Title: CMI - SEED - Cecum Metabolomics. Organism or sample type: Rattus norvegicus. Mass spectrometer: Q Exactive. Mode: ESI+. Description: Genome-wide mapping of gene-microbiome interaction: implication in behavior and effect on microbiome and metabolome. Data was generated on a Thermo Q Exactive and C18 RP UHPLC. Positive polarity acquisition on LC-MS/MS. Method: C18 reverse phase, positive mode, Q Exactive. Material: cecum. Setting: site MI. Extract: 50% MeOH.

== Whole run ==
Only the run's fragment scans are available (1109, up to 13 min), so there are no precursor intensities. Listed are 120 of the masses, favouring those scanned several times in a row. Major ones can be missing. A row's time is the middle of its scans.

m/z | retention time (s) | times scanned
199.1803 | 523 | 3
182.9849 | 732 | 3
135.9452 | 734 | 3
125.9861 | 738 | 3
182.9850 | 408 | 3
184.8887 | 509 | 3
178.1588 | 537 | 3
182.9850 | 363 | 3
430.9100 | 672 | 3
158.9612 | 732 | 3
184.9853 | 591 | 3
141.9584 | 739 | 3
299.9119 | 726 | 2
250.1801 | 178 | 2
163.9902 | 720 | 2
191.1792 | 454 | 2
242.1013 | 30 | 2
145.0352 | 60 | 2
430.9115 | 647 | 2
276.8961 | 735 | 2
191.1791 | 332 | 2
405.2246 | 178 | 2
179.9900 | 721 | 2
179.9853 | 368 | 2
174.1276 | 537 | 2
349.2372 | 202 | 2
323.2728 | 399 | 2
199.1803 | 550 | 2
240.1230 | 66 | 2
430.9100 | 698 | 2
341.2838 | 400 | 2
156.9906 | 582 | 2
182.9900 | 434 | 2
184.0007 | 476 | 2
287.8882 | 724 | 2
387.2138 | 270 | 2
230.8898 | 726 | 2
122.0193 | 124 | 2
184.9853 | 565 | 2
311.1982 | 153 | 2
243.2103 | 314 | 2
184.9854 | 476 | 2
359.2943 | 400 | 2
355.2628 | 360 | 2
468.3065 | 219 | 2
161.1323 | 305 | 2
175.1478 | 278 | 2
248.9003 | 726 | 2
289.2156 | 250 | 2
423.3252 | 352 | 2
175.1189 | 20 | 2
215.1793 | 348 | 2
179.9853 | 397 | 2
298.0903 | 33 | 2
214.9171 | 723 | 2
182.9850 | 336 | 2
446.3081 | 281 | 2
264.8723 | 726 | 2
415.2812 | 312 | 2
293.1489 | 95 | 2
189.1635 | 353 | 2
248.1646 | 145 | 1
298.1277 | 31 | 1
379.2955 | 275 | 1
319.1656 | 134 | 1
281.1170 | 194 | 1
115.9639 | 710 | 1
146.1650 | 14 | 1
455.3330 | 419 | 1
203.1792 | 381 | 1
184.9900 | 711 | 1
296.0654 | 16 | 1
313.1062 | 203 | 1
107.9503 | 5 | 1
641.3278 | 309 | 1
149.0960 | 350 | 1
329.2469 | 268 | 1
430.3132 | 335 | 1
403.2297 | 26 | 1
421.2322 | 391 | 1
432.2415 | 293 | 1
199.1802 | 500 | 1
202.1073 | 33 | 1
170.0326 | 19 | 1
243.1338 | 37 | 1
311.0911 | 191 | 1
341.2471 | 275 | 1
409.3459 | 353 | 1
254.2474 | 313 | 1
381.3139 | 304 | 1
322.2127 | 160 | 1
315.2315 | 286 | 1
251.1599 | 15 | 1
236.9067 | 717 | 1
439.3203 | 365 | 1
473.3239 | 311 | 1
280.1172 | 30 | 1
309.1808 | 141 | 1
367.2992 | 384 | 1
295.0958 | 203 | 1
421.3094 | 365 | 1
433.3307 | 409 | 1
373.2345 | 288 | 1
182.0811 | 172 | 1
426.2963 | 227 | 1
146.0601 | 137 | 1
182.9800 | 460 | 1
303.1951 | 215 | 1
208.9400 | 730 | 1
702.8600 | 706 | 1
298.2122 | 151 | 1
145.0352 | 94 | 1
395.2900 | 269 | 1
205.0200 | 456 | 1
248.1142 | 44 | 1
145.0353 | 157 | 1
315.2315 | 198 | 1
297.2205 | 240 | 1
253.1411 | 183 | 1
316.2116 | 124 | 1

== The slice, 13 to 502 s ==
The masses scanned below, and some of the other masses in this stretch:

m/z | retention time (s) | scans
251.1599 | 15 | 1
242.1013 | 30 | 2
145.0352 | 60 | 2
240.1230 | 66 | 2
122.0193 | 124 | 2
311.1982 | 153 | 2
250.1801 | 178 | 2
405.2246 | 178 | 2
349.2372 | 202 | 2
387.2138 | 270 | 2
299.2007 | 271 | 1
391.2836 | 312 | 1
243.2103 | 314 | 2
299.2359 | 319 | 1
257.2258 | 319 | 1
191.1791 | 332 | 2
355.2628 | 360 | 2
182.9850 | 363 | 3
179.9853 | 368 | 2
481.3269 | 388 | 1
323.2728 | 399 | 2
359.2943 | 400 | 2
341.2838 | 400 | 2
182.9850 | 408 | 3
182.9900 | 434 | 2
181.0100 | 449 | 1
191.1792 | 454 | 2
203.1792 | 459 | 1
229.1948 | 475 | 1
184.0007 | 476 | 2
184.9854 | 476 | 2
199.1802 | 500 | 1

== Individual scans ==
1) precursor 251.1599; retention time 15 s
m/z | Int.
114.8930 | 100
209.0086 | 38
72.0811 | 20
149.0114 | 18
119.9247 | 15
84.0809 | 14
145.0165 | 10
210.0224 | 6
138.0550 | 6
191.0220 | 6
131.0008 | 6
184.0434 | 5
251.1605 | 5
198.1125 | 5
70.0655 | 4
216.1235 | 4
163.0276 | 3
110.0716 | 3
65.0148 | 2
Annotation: Ion formula C10H23N2O5+; adduct and structure open. A better scan would help confirm this. Some main peaks are unassigned, so the spectrum may be mixed.

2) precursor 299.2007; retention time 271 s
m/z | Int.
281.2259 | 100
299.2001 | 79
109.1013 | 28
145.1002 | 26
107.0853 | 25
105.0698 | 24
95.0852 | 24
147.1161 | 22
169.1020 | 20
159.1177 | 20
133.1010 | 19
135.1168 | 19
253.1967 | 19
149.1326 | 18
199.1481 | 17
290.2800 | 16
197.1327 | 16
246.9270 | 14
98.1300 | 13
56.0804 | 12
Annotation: Tentative composition C20H27O2+. Estimated probability 0.76.
Peak formulas, by exact mass:
299.2001 precursor
199.1481 C15H19+
197.1327 C15H17+
169.1020 C13H13+
159.1177 C12H15+
149.1326 C11H17+
147.1161 C11H15+
145.1002 C11H13+
135.1168 C10H15+
133.1010 C10H13+
109.1013 C8H13+
107.0853 C8H11+
105.0698 C8H9+
95.0852 C7H11+

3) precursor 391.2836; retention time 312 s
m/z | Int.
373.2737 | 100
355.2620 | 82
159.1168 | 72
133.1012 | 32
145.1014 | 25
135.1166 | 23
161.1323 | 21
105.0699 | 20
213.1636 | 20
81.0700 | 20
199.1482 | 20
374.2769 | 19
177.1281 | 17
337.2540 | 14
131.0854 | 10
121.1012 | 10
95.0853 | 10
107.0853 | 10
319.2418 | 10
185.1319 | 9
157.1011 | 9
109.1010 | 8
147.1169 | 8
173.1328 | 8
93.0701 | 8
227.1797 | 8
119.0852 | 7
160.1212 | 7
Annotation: Ion formula C24H39O4+; adduct and structure open. Estimated probability 1.00. Likely class: Steroids and steroid derivatives.
Peak formulas, by exact mass:
373.2737 C24H37O3+ (loss of H2O)
355.2620 C24H35O2+ (loss of 2 H2O)
319.2418 C24H31+
227.1797 C17H23+
213.1636 C16H21+
199.1482 C15H19+
185.1319 C14H17+
177.1281 C12H17O+
173.1328 C13H17+
161.1323 C12H17+
159.1168 C12H15+
157.1011 C12H13+
147.1169 C11H15+
145.1014 C11H13+
135.1166 C10H15+
133.1012 C10H13+
131.0854 C10H11+
121.1012 C9H13+
119.0852 C9H11+
109.1010 C8H13+
107.0853 C8H11+
105.0699 C8H9+
95.0853 C7H11+
93.0701 C7H9+
81.0700 C6H9+

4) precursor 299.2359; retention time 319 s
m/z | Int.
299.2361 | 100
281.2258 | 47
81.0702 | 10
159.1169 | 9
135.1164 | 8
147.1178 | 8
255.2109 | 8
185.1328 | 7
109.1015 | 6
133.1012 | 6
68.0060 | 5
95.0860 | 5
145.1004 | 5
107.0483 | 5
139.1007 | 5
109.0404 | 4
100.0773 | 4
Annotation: Ion formula C21H31O+; adduct and structure open. Estimated probability 0.99. Likely class: Steroids and steroid derivatives.
Peak formulas, by exact mass:
299.2361 precursor
281.2258 C21H29+ (loss of H2O)
255.2109 C19H27+ (loss of C2H4O)
185.1328 C14H17+
159.1169 C12H15+
145.1004 C11H13+
135.1164 C10H15+
133.1012 C10H13+
109.1015 C8H13+
107.0483 C7H7O+
95.0860 C7H11+
81.0702 C6H9+

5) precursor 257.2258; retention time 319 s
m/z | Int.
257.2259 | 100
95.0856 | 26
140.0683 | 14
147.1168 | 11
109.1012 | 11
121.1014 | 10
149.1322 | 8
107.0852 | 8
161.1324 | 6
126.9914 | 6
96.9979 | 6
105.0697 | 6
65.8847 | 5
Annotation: Ion formula C19H29+; adduct and structure open. Estimated probability 1.00.
Peak formulas, by exact mass:
257.2259 precursor
161.1324 C12H17+ (loss of C7H12)
149.1322 C11H17+
147.1168 C11H15+
121.1014 C9H13+
109.1012 C8H13+
107.0852 C8H11+
105.0697 C8H9+
95.0856 C7H11+

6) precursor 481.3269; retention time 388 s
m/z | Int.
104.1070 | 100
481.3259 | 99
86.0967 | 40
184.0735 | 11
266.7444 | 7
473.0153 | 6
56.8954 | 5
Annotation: Ranked ion formulas (unconfirmed): C26H45N2O6+, score 0.35. Fragments with one fitting formula: 104.1070 C5H14NO+, 86.0967 C5H12N+. Commonly read as 104.1070 (choline), though other structures fit.

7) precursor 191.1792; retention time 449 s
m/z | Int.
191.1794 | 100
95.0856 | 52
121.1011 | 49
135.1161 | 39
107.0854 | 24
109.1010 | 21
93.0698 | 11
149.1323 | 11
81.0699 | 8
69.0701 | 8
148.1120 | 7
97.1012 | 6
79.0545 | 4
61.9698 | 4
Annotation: Ion formula C14H23+; adduct and structure open. Estimated probability 1.00.
Peak formulas, by exact mass:
191.1794 precursor
149.1323 C11H17+ (loss of C3H6)
135.1161 C10H15+ (loss of C4H8)
121.1011 C9H13+ (loss of C5H10)
109.1010 C8H13+ (loss of C6H10)
107.0854 C8H11+ (loss of C6H12)
97.1012 C7H13+ (loss of C7H10)
95.0856 C7H11+ (loss of C7H12)
93.0698 C7H9+ (loss of C7H14)
81.0699 C6H9+
79.0545 C6H7+
69.0701 C5H9+

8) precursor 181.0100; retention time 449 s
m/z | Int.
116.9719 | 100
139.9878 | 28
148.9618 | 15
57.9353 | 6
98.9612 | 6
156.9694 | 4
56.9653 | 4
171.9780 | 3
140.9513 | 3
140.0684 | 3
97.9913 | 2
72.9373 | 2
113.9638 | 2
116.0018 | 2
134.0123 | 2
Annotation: Reads as inorganic or metal-containing ion. Estimated probability 0.80.

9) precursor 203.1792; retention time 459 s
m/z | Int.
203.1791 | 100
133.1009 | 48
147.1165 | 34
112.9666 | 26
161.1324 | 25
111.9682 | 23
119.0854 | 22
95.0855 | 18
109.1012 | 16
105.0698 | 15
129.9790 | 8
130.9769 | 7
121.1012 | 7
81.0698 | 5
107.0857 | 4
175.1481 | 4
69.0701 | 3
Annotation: Ion formula C15H23+; adduct and structure open. Estimated probability 1.00.
Peak formulas, by exact mass:
203.1791 precursor
175.1481 C13H19+ (loss of C2H4)
161.1324 C12H17+ (loss of C3H6)
147.1165 C11H15+ (loss of C4H8)
133.1009 C10H13+ (loss of C5H10)
121.1012 C9H13+ (loss of C6H10)
119.0854 C9H11+ (loss of C6H12)
109.1012 C8H13+ (loss of C7H10)
107.0857 C8H11+ (loss of C7H12)
105.0698 C8H9+ (loss of C7H14)
95.0855 C7H11+
81.0698 C6H9+
69.0701 C5H9+

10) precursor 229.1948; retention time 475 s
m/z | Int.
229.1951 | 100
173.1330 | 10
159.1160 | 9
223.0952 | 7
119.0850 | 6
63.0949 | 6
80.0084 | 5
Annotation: Ion formula C17H25+; adduct and structure open. Estimated probability 0.99.
Peak formulas, by exact mass:
229.1951 precursor
173.1330 C13H17+ (loss of C4H8)
159.1160 C12H15+ (loss of C5H10)
119.0850 C9H11+

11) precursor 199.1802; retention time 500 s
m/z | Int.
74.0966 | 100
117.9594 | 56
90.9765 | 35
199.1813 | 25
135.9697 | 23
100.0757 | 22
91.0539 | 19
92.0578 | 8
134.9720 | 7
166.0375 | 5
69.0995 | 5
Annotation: C11H23N2O+; most likely C11H22N2O as [M+H]+. No structure assigned. Estimated probability 0.92. Likely class: Organic carbonic acids and derivatives.
Peak formulas, by exact mass:
199.1813 precursor
100.0757 C5H10NO+ (loss of C6H13N)
91.0539 C7H7+
74.0966 C4H12N+
Structure candidates for C11H22N2O [M+H]+, most likely first:
3-cyclohexyl-1,1-diethylurea, CCN(CC)C(=O)NC1CCCCC1 0.38
none of these 0.62

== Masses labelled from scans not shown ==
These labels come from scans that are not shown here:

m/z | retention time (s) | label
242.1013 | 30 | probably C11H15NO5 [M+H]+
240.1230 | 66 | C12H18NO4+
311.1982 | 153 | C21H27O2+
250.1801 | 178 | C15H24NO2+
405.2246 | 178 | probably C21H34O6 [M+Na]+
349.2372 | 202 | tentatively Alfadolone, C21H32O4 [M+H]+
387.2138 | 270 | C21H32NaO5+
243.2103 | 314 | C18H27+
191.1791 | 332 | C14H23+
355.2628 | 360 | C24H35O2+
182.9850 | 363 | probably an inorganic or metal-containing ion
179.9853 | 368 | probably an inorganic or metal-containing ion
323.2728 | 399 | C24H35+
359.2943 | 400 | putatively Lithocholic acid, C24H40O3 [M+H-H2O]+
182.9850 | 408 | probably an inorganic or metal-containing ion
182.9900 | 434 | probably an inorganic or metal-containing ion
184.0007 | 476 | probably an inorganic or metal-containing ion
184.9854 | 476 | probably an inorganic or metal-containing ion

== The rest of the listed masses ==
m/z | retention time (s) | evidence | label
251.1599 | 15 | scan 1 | probably C10H23N2O5+ (the spectrum may be mixed)
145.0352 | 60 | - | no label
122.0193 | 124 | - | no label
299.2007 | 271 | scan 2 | tentatively C20H27O2+
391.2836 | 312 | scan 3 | C24H39O4+
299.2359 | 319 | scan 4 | C21H31O+
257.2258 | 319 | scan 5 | C19H29+
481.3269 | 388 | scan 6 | no label
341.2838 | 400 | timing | probably [M+H-2H2O]+ of the molecule that gives 359.2943 (putatively Lithocholic acid)
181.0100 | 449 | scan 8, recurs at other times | probably an inorganic or metal-containing ion (perhaps background, or a peak's tail)
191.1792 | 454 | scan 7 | C14H23+
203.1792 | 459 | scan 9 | C15H23+
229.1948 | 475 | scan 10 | C17H25+
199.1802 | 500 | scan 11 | probably C11H22N2O [M+H]+

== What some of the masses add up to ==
- At 400 s, 2 masses probably come from one molecule, putatively Lithocholic acid (C24H40O3): 359.2943 [M+H-H2O]+ and 341.2838 [M+H-2H2O]+.